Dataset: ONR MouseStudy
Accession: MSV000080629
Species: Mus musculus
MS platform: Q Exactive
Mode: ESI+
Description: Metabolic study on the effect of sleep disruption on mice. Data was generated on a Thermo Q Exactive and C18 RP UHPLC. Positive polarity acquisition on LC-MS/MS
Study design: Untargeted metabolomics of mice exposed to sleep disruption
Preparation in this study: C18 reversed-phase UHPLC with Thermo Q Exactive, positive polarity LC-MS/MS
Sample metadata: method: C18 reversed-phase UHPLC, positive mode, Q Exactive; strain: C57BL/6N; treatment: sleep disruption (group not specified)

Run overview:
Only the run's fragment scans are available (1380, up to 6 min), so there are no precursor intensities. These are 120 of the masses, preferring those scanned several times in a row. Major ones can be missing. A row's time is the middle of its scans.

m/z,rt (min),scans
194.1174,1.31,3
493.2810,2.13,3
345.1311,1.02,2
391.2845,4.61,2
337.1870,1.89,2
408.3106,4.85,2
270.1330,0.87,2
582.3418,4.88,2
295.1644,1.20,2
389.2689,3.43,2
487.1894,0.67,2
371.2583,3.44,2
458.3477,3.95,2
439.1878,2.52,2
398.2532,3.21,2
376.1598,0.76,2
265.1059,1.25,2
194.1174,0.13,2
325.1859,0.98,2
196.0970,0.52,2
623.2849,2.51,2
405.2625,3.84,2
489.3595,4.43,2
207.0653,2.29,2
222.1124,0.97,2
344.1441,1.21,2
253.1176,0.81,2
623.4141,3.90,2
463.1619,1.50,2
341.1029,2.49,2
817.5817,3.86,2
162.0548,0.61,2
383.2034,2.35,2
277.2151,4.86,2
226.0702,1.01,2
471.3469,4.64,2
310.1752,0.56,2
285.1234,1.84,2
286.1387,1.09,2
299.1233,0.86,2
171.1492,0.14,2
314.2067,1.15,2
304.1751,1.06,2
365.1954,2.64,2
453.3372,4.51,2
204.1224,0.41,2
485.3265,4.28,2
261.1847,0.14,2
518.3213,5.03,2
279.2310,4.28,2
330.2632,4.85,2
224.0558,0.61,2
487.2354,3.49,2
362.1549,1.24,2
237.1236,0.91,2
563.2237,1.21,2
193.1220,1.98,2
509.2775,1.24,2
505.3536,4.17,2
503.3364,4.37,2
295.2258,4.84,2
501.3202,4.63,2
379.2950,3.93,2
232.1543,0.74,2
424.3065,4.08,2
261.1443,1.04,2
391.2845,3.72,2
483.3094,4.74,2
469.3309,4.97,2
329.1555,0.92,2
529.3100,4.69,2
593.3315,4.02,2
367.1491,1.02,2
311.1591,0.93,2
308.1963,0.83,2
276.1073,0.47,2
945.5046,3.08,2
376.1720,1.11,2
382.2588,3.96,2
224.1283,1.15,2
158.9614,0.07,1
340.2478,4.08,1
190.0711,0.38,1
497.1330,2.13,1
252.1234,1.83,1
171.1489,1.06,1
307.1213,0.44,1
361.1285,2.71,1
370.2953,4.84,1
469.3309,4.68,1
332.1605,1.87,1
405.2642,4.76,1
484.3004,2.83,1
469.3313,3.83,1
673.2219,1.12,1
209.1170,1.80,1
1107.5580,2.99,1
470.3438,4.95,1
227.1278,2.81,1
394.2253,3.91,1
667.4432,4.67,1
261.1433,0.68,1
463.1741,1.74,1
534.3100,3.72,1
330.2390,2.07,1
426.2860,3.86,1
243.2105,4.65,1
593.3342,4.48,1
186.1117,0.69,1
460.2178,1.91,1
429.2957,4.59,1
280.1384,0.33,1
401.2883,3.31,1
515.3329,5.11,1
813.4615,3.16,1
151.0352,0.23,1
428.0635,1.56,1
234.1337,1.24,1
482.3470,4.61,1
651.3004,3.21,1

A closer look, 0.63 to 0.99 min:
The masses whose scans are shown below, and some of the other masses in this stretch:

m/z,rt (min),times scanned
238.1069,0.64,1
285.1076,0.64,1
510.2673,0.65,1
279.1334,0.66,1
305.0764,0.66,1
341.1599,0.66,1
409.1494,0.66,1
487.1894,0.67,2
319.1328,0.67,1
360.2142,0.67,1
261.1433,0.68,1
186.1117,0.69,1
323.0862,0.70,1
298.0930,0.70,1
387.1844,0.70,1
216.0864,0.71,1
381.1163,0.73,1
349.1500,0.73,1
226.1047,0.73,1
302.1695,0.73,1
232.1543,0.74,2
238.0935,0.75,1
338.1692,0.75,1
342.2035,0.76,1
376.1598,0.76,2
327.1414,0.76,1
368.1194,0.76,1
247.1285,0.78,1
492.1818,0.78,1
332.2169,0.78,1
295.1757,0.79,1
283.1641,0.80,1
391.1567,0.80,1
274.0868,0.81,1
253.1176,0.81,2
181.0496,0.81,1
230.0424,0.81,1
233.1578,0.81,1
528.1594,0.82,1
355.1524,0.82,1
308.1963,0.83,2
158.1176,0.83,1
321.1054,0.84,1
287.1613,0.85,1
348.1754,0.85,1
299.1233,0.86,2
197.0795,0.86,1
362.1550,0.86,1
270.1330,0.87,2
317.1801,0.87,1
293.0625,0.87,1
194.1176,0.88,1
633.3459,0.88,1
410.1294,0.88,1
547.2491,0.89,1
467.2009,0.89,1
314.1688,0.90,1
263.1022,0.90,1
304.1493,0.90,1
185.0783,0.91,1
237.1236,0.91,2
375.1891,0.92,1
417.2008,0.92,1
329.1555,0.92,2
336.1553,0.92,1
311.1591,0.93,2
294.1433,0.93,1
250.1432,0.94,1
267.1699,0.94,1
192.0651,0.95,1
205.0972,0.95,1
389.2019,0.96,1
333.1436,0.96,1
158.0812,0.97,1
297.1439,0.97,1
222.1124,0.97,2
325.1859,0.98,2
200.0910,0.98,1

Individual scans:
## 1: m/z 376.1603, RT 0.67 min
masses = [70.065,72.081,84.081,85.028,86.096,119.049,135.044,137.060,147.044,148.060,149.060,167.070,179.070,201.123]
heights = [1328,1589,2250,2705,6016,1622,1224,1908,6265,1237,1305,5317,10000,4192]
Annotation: The ion is C16H26NO9+. Confidence 0.95.
Annotated peaks: 85.028 C4H5O2+; 119.049 C8H7O+; 135.044 C8H7O2+; 137.060 C8H9O2+; 147.044 C9H7O2+; 149.060 C9H9O2+; 167.070 C9H11O3+; 179.070 C10H11O3+

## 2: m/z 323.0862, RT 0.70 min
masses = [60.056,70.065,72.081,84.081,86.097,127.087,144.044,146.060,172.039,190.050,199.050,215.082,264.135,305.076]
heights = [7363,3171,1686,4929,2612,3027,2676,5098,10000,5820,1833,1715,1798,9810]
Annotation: The ion is C14H15N2O7+. This ion alone may not settle the call. Confidence 0.92.
Annotated peaks: 70.065 C4H8N+; 72.081 C4H10N+; 84.081 C5H10N+; 127.087 C6H11N2O+; 144.044 C9H6NO+; 146.060 C9H8NO+; 172.039 C10H6NO2+; 190.050 C10H8NO3+; 199.050 C11H7N2O2+; 215.082 C12H11N2O2+; 305.076 C14H13N2O6+ (H2O lost)

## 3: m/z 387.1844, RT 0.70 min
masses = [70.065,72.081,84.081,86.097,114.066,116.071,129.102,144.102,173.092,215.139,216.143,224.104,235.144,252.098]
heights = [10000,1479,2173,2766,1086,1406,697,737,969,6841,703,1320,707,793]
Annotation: C16H27N4O7+; most likely C16H26N4O7 as [M+H]+. No structure assigned. Confidence 0.96. Likely class: Polypeptides.
Candidates for C16H26N4O7 [M+H]+, with the chance of each: CC(C)C(NC(=O)C1CCCN1C(=O)CNC(=O)C(N)CC(=O)O)C(=O)O (in silico) 0.19; not listed 0.81
Annotated peaks: 70.065 C4H8N+; 72.081 C4H10N+; 84.081 C5H10N+; 86.097 C5H12N+; 114.066 C4H8N3O+; 116.071 C5H10NO2+; 129.102 C6H13N2O+; 144.102 C7H14NO2+; 173.092 C7H13N2O3+; 215.139 C10H19N2O3+; 224.104 C10H14N3O3+; 235.144 C13H19N2O2+; 252.098 C11H14N3O4+

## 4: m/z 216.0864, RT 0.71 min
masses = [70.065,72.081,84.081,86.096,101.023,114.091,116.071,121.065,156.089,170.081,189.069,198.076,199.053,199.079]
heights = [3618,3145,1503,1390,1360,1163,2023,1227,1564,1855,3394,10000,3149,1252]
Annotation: Tentatively Succinyl-L-proline, O=C(O)CCC(=O)N1CCCC1C(=O)O (C9H13NO5, [M+H]+). Confidence 0.59.
Candidates for C9H13NO5 [M+H]+, with the chance of each: Succinyl-L-proline, O=C(O)CCC(=O)N1CCCC1C(=O)O 0.59; not listed 0.41
Annotated peaks: 70.065 C4H8N+; 72.081 C4H10N+; 84.081 C5H10N+; 86.096 C5H12N+; 101.023 C4H5O3+; 114.091 C6H12NO+; 116.071 C5H10NO2+; 121.065 C8H9O+ (CH5NO4 lost); 170.081 C8H12NO3+ (CH2O2 lost); 198.076 C9H12NO4+ (H2O lost)

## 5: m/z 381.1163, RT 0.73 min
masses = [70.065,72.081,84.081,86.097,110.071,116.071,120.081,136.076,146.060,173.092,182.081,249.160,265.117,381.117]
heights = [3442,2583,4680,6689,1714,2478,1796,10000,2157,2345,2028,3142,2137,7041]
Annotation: By mass alone: 136.076 C8H10NO+, 120.081 C8H10N+, 116.071 C5H10NO2+, 110.071 C5H8N3+, 86.097 C5H12N+, 84.081 C5H10N+, 72.081 C4H10N+, 70.065 C4H8N+. Formula candidates: C12H22N4O8P+, score 0.28. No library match.

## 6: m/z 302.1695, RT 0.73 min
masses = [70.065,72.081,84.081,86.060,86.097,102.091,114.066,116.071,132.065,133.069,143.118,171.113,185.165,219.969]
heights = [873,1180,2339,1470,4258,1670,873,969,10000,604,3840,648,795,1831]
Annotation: C13H24N3O5+; most likely C13H23N3O5 as [M+H]+. No structure assigned. Confidence 0.91. Likely class: Carboxylic acids and derivatives.
Candidates for C13H23N3O5 [M+H]+, with the chance of each: CC(C)CC(NC(=O)CN)C(=O)N1CC(O)CC1C(=O)O 0.26; CCC(C)C(NC(=O)CN)C(=O)N1CC(O)CC1C(=O)O (in silico) 0.06; not listed 0.68
Annotated peaks: 70.065 C4H8N+; 72.081 C4H10N+; 84.081 C5H10N+; 86.060 C4H8NO+; 86.097 C5H12N+; 102.091 C5H12NO+; 114.066 C4H8N3O+; 116.071 C5H10NO2+; 132.065 C5H10NO3+; 143.118 C7H15N2O+; 171.113 C8H15N2O2+; 185.165 C10H21N2O+

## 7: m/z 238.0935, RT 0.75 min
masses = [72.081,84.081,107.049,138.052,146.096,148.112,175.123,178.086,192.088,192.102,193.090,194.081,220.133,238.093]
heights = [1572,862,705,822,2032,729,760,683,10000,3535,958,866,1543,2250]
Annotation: C9H12N5O3+; most likely C9H11N5O3 as [M+H]+. No structure assigned. Confidence 0.76.
Annotated peaks: 84.081 C5H10N+; 192.088 C8H10N5O+ (CH2O2 lost); 238.093 C9H12N5O3+ (precursor)

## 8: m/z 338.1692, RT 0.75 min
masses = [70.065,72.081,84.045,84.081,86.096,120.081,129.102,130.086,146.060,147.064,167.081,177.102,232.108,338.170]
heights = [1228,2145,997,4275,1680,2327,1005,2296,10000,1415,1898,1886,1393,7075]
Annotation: Ion formula probably C16H24N3O5+. This scan alone may not settle the call. Confidence 0.74.
Annotated peaks: 70.065 C4H8N+; 72.081 C4H10N+; 84.045 C4H6NO+; 84.081 C5H10N+; 86.096 C5H12N+; 120.081 C8H10N+; 129.102 C6H13N2O+; 130.086 C6H12NO2+; 146.060 C9H8NO+; 167.081 C8H11N2O2+; 177.102 C10H13N2O+; 232.108 C12H14N3O2+; 338.170 C16H24N3O5+ (precursor)

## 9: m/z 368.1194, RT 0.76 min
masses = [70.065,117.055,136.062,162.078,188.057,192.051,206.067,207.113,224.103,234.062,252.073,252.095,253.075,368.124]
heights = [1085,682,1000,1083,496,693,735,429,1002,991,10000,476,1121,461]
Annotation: C14H18N5O7+; most likely C14H17N5O7 as [M+H]+. No structure assigned. Confidence 0.98.
Candidates for C14H17N5O7 [M+H]+, with the chance of each: O=C(O)CC(Nc1ncnc2c1ncn2C1CC(O)C(CO)O1)C(=O)O (in silico) 0.21; not listed 0.79
Annotated peaks: 70.065 C4H8N+; 117.055 C5H9O3+; 136.062 C5H6N5+; 162.078 C7H8N5+; 188.057 C8H6N5O+; 192.051 C7H6N5O2+; 206.067 C8H8N5O2+; 207.113 C11H15N2O2+; 224.103 C10H14N3O3+; 234.062 C9H8N5O3+; 252.073 C9H10N5O4+; 368.124 C14H18N5O7+ (precursor)

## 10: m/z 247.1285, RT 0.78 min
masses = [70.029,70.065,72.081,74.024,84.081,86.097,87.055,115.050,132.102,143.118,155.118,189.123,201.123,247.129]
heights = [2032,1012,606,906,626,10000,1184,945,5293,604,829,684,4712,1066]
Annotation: C10H19N2O5+; most likely C10H18N2O5 as [M+H]+. No structure assigned. Confidence 0.95.
Candidates for C10H18N2O5 [M+H]+, with the chance of each: beta-Aspartylleucine, CC(C)CC(NC(=O)CC(N)C(=O)O)C(=O)O 0.43; Asp-Ile, CCC(C)C(NC(=O)C(N)CC(=O)O)C(=O)O 0.03; not listed 0.54
Annotated peaks: 70.029 C3H4NO+; 70.065 C4H8N+; 72.081 C4H10N+; 74.024 C2H4NO2+; 84.081 C5H10N+; 86.097 C5H12N+; 87.055 C3H7N2O+; 115.050 C4H7N2O2+; 132.102 C6H14NO2+; 143.118 C7H15N2O+; 155.118 C8H15N2O+ (C2H4O4 lost); 189.123 C8H17N2O3+ (C2H2O2 lost); 201.123 C9H17N2O3+ (CH2O2 lost); 247.129 C10H19N2O5+ (precursor)

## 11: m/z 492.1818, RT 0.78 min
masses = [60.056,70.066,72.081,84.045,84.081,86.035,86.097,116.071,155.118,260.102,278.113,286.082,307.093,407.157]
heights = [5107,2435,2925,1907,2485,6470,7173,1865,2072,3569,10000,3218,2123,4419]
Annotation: By mass alone: 155.118 C8H15N2O+, 116.071 C5H10NO2+, 86.097 C5H12N+, 84.081 C5H10N+, 84.045 C4H6NO+, 72.081 C4H10N+, 70.066 C4H8N+. No formula scored well. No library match.

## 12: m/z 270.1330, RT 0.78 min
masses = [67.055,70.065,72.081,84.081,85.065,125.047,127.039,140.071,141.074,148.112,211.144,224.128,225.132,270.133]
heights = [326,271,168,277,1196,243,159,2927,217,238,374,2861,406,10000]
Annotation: C13H20NO5+; most likely C13H19NO5 as [M+H]+. No structure assigned. Confidence 0.90.
Annotated peaks: 67.055 C5H7+; 70.065 C4H8N+; 72.081 C4H10N+; 84.081 C5H10N+; 85.065 C5H9O+; 127.039 C6H7O3+; 140.071 C7H10NO2+; 148.112 C10H14N+; 224.128 C12H18NO3+ (CH2O2 lost); 270.133 C13H20NO5+ (precursor)

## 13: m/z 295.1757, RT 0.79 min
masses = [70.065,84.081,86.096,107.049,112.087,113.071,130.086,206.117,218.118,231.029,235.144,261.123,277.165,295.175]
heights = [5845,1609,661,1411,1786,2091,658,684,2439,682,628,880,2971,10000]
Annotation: Ion formula probably C14H23N4O3+. This ion alone may not settle the call. Confidence 0.60.
Annotated peaks: 70.065 C4H8N+; 84.081 C5H10N+; 86.096 C5H12N+; 107.049 C7H7O+; 112.087 C5H10N3+; 113.071 C5H9N2O+; 130.086 C6H12NO2+; 206.117 C12H16NO2+ (C2H7N3O lost); 218.118 C13H16NO2+ (CH7N3O lost); 235.144 C13H19N2O2+ (CH4N2O lost); 277.165 C14H21N4O2+ (H2O lost); 295.175 C14H23N4O3+ (precursor)

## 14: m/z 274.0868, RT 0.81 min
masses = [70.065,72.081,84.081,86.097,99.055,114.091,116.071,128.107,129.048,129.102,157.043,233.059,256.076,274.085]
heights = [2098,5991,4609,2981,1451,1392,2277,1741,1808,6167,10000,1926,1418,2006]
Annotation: Ion formula probably C18H12NO2+. This scan alone may not settle the call.

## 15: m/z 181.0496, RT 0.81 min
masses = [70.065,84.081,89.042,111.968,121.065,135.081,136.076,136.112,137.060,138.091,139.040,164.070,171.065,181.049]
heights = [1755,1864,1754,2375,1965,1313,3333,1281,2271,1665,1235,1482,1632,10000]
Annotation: Precursor loses C2H2O to 139.040, CO2 to 137.060. By mass alone: 139.040 C7H7O3+. No formula scored well. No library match.

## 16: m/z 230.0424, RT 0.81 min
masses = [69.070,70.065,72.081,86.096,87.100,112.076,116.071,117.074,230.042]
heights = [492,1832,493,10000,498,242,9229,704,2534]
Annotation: The ion is C10H9NNaO4+. This ion alone may not settle the call. Some main peaks are unassigned, so the spectrum may be mixed.

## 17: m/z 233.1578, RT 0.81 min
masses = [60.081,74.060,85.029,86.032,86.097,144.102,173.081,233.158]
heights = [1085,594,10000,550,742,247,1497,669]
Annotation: The ion is C11H22NO4+. What was isolated is the M+1 isotope of that ion. Confidence 0.98.

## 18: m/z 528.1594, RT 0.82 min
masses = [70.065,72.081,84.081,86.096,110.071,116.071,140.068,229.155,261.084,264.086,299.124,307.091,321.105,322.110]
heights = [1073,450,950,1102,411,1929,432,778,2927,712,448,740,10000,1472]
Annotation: By mass alone: 116.071 C5H10NO2+, 86.096 C5H12N+, 84.081 C5H10N+, 70.065 C4H8N+. No formula scored well. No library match.

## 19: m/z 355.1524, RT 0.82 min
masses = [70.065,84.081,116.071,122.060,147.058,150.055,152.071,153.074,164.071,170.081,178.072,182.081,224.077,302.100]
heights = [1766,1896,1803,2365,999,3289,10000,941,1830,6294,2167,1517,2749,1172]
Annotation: C16H23N2O7+; most likely C16H22N2O7 as [M+H]+. No structure assigned. Confidence 0.81.
Annotated peaks: 70.065 C4H8N+; 84.081 C5H10N+; 116.071 C5H10NO2+; 122.060 C7H8NO+; 150.055 C8H8NO2+; 152.071 C8H10NO2+; 164.071 C9H10NO2+; 170.081 C8H12NO3+; 182.081 C9H12NO3+; 224.077 C7H14NO7+

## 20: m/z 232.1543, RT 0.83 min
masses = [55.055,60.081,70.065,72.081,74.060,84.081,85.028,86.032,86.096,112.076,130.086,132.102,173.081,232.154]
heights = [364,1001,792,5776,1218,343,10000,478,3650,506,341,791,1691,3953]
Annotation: Fragments are those of a acylcarnitine. Mass fits CAR 4:0, C11H21NO4, as [M+H]+.
Annotated peaks: 60.081 C3H10N+; 70.065 C4H8N+; 72.081 C4H10N+; 74.060 C3H8NO+; 85.028 C4H5O2+; 86.096 C5H12N+; 112.076 C6H10NO+; 132.102 C6H14NO2+; 173.081 C8H13O4+ (C3H9N lost); 232.154 C11H22NO4+ (precursor)

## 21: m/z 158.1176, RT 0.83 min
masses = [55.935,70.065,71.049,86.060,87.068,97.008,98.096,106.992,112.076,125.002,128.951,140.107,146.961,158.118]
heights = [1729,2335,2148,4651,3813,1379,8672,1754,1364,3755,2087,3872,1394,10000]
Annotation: C8H16NO2+; most likely C8H15NO2 as [M+H]+. No structure assigned. Confidence 0.75.
Annotated peaks: 70.065 C4H8N+ (C4H8O2 lost); 71.049 C4H7O+ (C4H9NO lost); 86.060 C4H8NO+ (C4H8O lost); 98.096 C6H12N+ (C2H4O2 lost); 112.076 C6H10NO+ (C2H6O lost); 140.107 C8H14NO+ (H2O lost); 158.118 C8H16NO2+ (precursor)

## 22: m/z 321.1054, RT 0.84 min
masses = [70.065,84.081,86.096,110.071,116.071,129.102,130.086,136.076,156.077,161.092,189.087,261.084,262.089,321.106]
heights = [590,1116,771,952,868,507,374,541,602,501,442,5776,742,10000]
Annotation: The ion is C13H18N2NaO6+. This ion alone may not settle the call. Confidence 0.96.
Annotated peaks: 70.065 C4H8N+; 84.081 C5H10N+; 86.096 C5H12N+; 116.071 C5H10NO2+; 129.102 C6H13N2O+; 130.086 C6H12NO2+; 136.076 C8H10NO+; 161.092 C6H13N2O3+; 189.087 C7H13N2O4+; 261.084 C11H14N2NaO4+ (C2H4O2 lost); 321.106 C13H18N2NaO6+ (precursor)

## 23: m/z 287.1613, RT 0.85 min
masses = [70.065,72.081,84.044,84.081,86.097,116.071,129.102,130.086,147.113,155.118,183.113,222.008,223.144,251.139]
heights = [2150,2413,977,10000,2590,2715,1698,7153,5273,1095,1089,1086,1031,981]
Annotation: C13H23N2O5+; most likely C13H22N2O5 as [M+H]+. No structure assigned. Confidence 0.73.
Annotated peaks: 70.065 C4H8N+; 72.081 C4H10N+; 84.044 C4H6NO+; 84.081 C5H10N+; 86.097 C5H12N+; 116.071 C5H10NO2+; 129.102 C6H13N2O+; 130.086 C6H12NO2+; 147.113 C6H15N2O2+; 155.118 C8H15N2O+; 183.113 C9H15N2O2+; 223.144 C12H19N2O2+ (CH2O2 + H2O lost); 251.139 C13H19N2O3+ (2 H2O lost)

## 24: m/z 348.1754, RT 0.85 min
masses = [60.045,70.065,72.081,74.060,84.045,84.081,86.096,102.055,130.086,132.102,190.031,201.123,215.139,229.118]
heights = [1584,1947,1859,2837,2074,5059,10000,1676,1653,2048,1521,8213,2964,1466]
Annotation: C14H26N3O7+; most likely C14H25N3O7 as [M+H]+. No structure assigned. Confidence 0.98.
Annotated peaks: 60.045 C2H6NO+; 70.065 C4H8N+; 72.081 C4H10N+; 74.060 C3H8NO+; 84.045 C4H6NO+; 84.081 C5H10N+; 86.096 C5H12N+; 102.055 C4H8NO2+; 130.086 C6H12NO2+; 132.102 C6H14NO2+; 201.123 C9H17N2O3+; 215.139 C10H19N2O3+; 229.118 C10H17N2O4+

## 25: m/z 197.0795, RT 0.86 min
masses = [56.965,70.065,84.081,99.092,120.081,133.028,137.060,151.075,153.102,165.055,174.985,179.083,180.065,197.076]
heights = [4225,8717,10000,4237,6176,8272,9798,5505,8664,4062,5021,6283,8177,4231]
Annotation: Precursor loses CH2O2 to 151.075, C2H4O2 to 137.060. By mass alone: 120.081 C8H10N+. No formula scored well. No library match.

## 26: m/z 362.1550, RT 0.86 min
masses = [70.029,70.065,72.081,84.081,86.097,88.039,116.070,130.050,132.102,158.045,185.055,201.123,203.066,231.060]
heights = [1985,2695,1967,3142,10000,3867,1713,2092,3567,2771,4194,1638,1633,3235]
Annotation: C14H24N3O8+; most likely C14H23N3O8 as [M+H]+. No structure assigned. Confidence 0.94.
Candidates for C14H23N3O8 [M+H]+, with the chance of each: Asp-Asp-Ile, CCC(C)C(NC(=O)C(CC(=O)O)NC(=O)C(N)CC(=O)O)C(=O)O 0.12; Asp-Asp-Leu, CC(C)CC(NC(=O)C(CC(=O)O)NC(=O)C(N)CC(=O)O)C(=O)O 0.11; not listed 0.77
Annotated peaks: 70.029 C3H4NO+; 70.065 C4H8N+; 72.081 C4H10N+; 84.081 C5H10N+; 86.097 C5H12N+; 88.039 C3H6NO2+; 116.070 C5H10NO2+; 130.050 C5H8NO3+; 132.102 C6H14NO2+; 158.045 C6H8NO4+; 185.055 C7H9N2O4+; 201.123 C9H17N2O3+; 203.066 C7H11N2O5+; 231.060 C8H11N2O6+

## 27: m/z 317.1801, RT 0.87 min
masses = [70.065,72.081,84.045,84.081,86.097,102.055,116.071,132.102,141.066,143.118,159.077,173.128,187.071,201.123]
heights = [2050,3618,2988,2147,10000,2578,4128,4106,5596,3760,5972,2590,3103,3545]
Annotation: C13H25N4O5+; most likely C13H24N4O5 as [M+H]+. No structure assigned. Confidence 0.98.
Candidates for C13H24N4O5 [M+H]+, with the chance of each: Gln-Gly-Leu, CC(C)CC(NC(=O)CNC(=O)C(N)CCC(N)=O)C(=O)O 0.05; Gln-Gly-Ile, CCC(C)C(NC(=O)CNC(=O)C(N)CCC(N)=O)C(=O)O 0.05; not listed 0.90
Annotated peaks: 70.065 C4H8N+; 72.081 C4H10N+; 84.045 C4H6NO+; 84.081 C5H10N+; 86.097 C5H12N+; 102.055 C4H8NO2+; 116.071 C5H10NO2+; 132.102 C6H14NO2+; 141.066 C6H9N2O2+; 143.118 C7H15N2O+; 159.077 C6H11N2O3+; 173.128 C8H17N2O2+; 187.071 C7H11N2O4+; 201.123 C9H17N2O3+

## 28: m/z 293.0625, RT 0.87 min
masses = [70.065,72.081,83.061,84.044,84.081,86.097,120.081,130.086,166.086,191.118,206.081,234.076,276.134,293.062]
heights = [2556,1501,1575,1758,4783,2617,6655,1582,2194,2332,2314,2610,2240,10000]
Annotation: By mass alone: 86.097 C5H12N+, 84.081 C5H10N+, 84.044 C4H6NO+, 83.061 C4H7N2+, 72.081 C4H10N+, 70.065 C4H8N+. No formula scored well. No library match.

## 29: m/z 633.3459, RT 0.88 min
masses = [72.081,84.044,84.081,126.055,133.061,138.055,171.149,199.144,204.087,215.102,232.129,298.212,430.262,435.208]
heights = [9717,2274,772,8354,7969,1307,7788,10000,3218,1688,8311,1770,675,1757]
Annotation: C27H49N6O11+; most likely C27H48N6O11 as [M+H]+. No structure assigned. Confidence 0.99.
Candidates for C27H48N6O11 [M+H]+, with the chance of each: CC(=O)NC1C(NC(=O)CC(NC(=O)C(NC(=O)C(NC(=O)C(N)C(C)C)C(C)C)C(C)C)C(=O)O)OC(CO)C(O)C1O (in silico) 0.19; not listed 0.81
Annotated peaks: 72.081 C4H10N+; 84.044 C4H6NO+; 84.081 C5H10N+; 126.055 C6H8NO2+; 133.061 C4H9N2O3+; 138.055 C7H8NO2+; 171.149 C9H19N2O+; 199.144 C10H19N2O2+; 204.087 C8H14NO5+; 215.102 C9H15N2O4+; 232.129 C9H18N3O4+; 298.212 C15H28N3O3+; 435.208 C17H31N4O9+

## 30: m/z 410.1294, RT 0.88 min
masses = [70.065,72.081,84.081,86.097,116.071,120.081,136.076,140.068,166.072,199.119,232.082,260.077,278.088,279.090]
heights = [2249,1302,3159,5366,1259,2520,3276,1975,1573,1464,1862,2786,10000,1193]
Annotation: Precursor loses C5H8O4 to 278.088. By mass alone: 136.076 C8H10NO+, 120.081 C8H10N+, 116.071 C5H10NO2+, 86.097 C5H12N+, 84.081 C5H10N+, 72.081 C4H10N+, 70.065 C4H8N+. No formula scored well. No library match.

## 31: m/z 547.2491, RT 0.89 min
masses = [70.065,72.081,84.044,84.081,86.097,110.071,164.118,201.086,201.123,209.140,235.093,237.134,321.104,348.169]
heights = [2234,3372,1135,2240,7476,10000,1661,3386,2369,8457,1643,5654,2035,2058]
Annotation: C25H35N6O8+; most likely C25H34N6O8 as [M+H]+. No structure assigned. Confidence 0.84.
Candidates for C25H34N6O8 [M+H]+, with the chance of each: CC(C)C(NC(=O)C(N)Cc1cnc[nH]1)C(=O)NC(CCC(=O)O)C(=O)NC(Cc1ccc(O)cc1)C(=O)O (in silico) 0.15; CC(C)C(NC(=O)C(N)Cc1cnc[nH]1)C(=O)NC(Cc1ccc(O)cc1)C(=O)NC(CCC(=O)O)C(=O)O (in silico) 0.03; not listed 0.82
Annotated peaks: 70.065 C4H8N+; 72.081 C4H10N+; 84.044 C4H6NO+; 84.081 C5H10N+; 86.097 C5H12N+; 110.071 C5H8N3+; 164.118 C9H14N3+; 201.086 C8H13N2O4+; 201.123 C9H17N2O3+; 209.140 C10H17N4O+; 321.104 C10H17N4O8+; 348.169 C21H22N3O2+

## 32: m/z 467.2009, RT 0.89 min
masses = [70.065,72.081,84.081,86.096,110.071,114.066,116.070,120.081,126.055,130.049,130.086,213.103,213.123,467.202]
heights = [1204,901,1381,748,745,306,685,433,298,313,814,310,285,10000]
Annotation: By mass alone: 130.049 C5H8NO3+, 126.055 C6H8NO2+, 120.081 C8H10N+, 116.070 C5H10NO2+, 110.071 C5H8N3+, 86.096 C5H12N+, 84.081 C5H10N+, 72.081 C4H10N+, 70.065 C4H8N+. No formula scored well. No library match.

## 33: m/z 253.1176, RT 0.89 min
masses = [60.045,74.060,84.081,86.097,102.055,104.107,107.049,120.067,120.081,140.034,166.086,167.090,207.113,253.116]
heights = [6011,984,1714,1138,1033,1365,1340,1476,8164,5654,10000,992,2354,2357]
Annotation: Level 3: C12H16N2O4 | [M+H]+ | Ser-phe or isomer | NC(CO)C(=O)NC(Cc1ccccc1)C(=O)O.
Annotated peaks: 60.045 C2H6NO+; 74.060 C3H8NO+; 84.081 C5H10N+; 86.097 C5H12N+; 120.081 C8H10N+; 166.086 C9H12NO2+ (C3H5NO2 lost); 207.113 C11H15N2O2+ (CH2O2 lost); 253.116 C12H17N2O4+ (precursor)

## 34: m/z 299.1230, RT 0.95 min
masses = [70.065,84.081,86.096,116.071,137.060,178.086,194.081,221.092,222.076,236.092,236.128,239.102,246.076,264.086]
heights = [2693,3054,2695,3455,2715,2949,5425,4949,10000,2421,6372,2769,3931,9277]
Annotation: Ion formula probably C13H19N2O6+. Confidence 0.74.
Candidates for C13H15NO6 [M+NH4]+, with the chance of each: O=C(O)CCc1cc(O)c2n(c1=O)C(C(=O)O)CCC2 0.16; not listed 0.84
Annotated peaks: 70.065 C4H8N+; 84.081 C5H10N+; 86.096 C5H12N+; 116.071 C5H10NO2+; 137.060 C8H9O2+; 178.086 C10H12NO2+; 194.081 C10H12NO3+; 221.092 C11H13N2O3+ (C2H6O3 lost); 222.076 C11H12NO4+ (C2H7NO2 lost); 236.092 C12H14NO4+ (CH5NO2 lost); 239.102 C11H15N2O4+ (C2H4O2 lost); 246.076 C13H12NO4+ (2 H2O + NH3 lost); 264.086 C13H14NO5+ (H2O + NH3 lost)

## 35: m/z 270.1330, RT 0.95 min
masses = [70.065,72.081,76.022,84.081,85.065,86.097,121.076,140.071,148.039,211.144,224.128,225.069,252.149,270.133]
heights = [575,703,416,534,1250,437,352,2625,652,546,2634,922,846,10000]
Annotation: C13H20NO5+; most likely C13H19NO5 as [M+H]+. No structure assigned. This scan alone may not settle the call. Confidence 0.73.
Annotated peaks: 70.065 C4H8N+; 72.081 C4H10N+; 84.081 C5H10N+; 85.065 C5H9O+; 86.097 C5H12N+; 140.071 C7H10NO2+; 148.039 C8H6NO2+; 224.128 C12H18NO3+ (CH2O2 lost); 270.133 C13H20NO5+ (precursor)

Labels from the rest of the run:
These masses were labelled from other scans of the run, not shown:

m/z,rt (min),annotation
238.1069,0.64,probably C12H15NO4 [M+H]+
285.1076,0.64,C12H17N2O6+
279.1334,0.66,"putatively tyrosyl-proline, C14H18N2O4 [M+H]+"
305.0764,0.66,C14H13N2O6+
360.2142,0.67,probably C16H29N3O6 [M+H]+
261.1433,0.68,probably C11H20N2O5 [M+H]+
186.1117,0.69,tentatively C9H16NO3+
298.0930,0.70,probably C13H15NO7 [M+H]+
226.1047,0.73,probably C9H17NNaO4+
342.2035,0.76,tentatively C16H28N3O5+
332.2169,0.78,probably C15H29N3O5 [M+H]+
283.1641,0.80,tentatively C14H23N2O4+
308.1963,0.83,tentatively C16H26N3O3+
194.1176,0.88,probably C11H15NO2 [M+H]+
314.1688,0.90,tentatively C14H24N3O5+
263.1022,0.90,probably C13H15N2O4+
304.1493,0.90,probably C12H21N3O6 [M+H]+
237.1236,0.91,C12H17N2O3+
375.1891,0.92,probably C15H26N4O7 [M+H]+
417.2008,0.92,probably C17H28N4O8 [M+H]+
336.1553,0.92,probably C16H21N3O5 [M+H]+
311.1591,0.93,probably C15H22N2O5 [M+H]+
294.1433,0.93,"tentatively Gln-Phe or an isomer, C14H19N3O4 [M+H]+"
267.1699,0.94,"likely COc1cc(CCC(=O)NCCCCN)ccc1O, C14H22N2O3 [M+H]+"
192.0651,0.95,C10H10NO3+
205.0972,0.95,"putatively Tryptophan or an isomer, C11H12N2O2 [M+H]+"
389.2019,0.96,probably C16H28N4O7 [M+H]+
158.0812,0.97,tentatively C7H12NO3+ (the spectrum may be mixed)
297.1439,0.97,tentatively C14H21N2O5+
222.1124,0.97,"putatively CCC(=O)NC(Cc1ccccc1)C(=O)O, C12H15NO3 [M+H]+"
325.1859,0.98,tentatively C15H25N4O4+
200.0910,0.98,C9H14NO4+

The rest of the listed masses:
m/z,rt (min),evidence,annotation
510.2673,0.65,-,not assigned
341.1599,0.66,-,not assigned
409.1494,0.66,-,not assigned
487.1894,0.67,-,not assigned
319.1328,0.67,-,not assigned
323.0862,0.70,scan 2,probably C14H15N2O7+
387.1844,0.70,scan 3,probably C16H26N4O7 [M+H]+
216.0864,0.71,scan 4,"tentatively Succinyl-L-proline, C9H13NO5 [M+H]+"
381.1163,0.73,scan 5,not assigned
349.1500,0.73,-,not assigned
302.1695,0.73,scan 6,probably C13H23N3O5 [M+H]+
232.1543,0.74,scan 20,"CAR 4:0, C11H21NO4 [M+H]+"
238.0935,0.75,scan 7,probably C9H11N5O3 [M+H]+
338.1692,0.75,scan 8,tentatively C16H24N3O5+
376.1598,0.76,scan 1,C16H26NO9+
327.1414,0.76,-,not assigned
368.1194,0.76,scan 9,probably C14H17N5O7 [M+H]+
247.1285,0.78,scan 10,probably C10H18N2O5 [M+H]+
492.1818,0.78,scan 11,not assigned
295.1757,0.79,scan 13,tentatively C14H23N4O3+
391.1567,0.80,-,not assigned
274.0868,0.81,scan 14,tentatively C18H12NO2+
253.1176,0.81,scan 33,"tentatively Ser-phe or an isomer, C12H16N2O4 [M+H]+"
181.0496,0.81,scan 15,not assigned
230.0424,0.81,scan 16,probably C10H9NNaO4+ (the spectrum may be mixed)
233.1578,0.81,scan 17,perhaps an isotope peak of C11H22NO4+
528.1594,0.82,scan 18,not assigned
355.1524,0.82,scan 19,probably C16H22N2O7 [M+H]+
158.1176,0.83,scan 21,probably C8H15NO2 [M+H]+
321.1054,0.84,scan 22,probably C13H18N2NaO6+
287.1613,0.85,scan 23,probably C13H22N2O5 [M+H]+
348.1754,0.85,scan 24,probably C14H25N3O7 [M+H]+
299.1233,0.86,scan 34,tentatively C13H19N2O6+
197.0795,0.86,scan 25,not assigned
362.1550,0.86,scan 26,probably C14H23N3O8 [M+H]+
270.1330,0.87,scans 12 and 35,probably C13H19NO5 [M+H]+
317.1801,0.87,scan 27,probably C13H24N4O5 [M+H]+
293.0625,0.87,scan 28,not assigned
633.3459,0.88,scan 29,probably C27H48N6O11 [M+H]+
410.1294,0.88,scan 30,not assigned
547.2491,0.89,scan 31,probably C25H34N6O8 [M+H]+
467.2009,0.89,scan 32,not assigned
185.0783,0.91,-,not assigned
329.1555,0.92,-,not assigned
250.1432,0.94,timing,probably [M+H-NH3]+ of the molecule that gives 267.1699 (likely COc1cc(CCC(=O)NCCCCN)ccc1O)
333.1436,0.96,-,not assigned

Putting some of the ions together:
- At 0.94 min, 2 masses probably come from one molecule, likely COc1cc(CCC(=O)NCCCCN)ccc1O (C14H22N2O3): 267.1699 [M+H]+ and 250.1432 [M+H-NH3]+.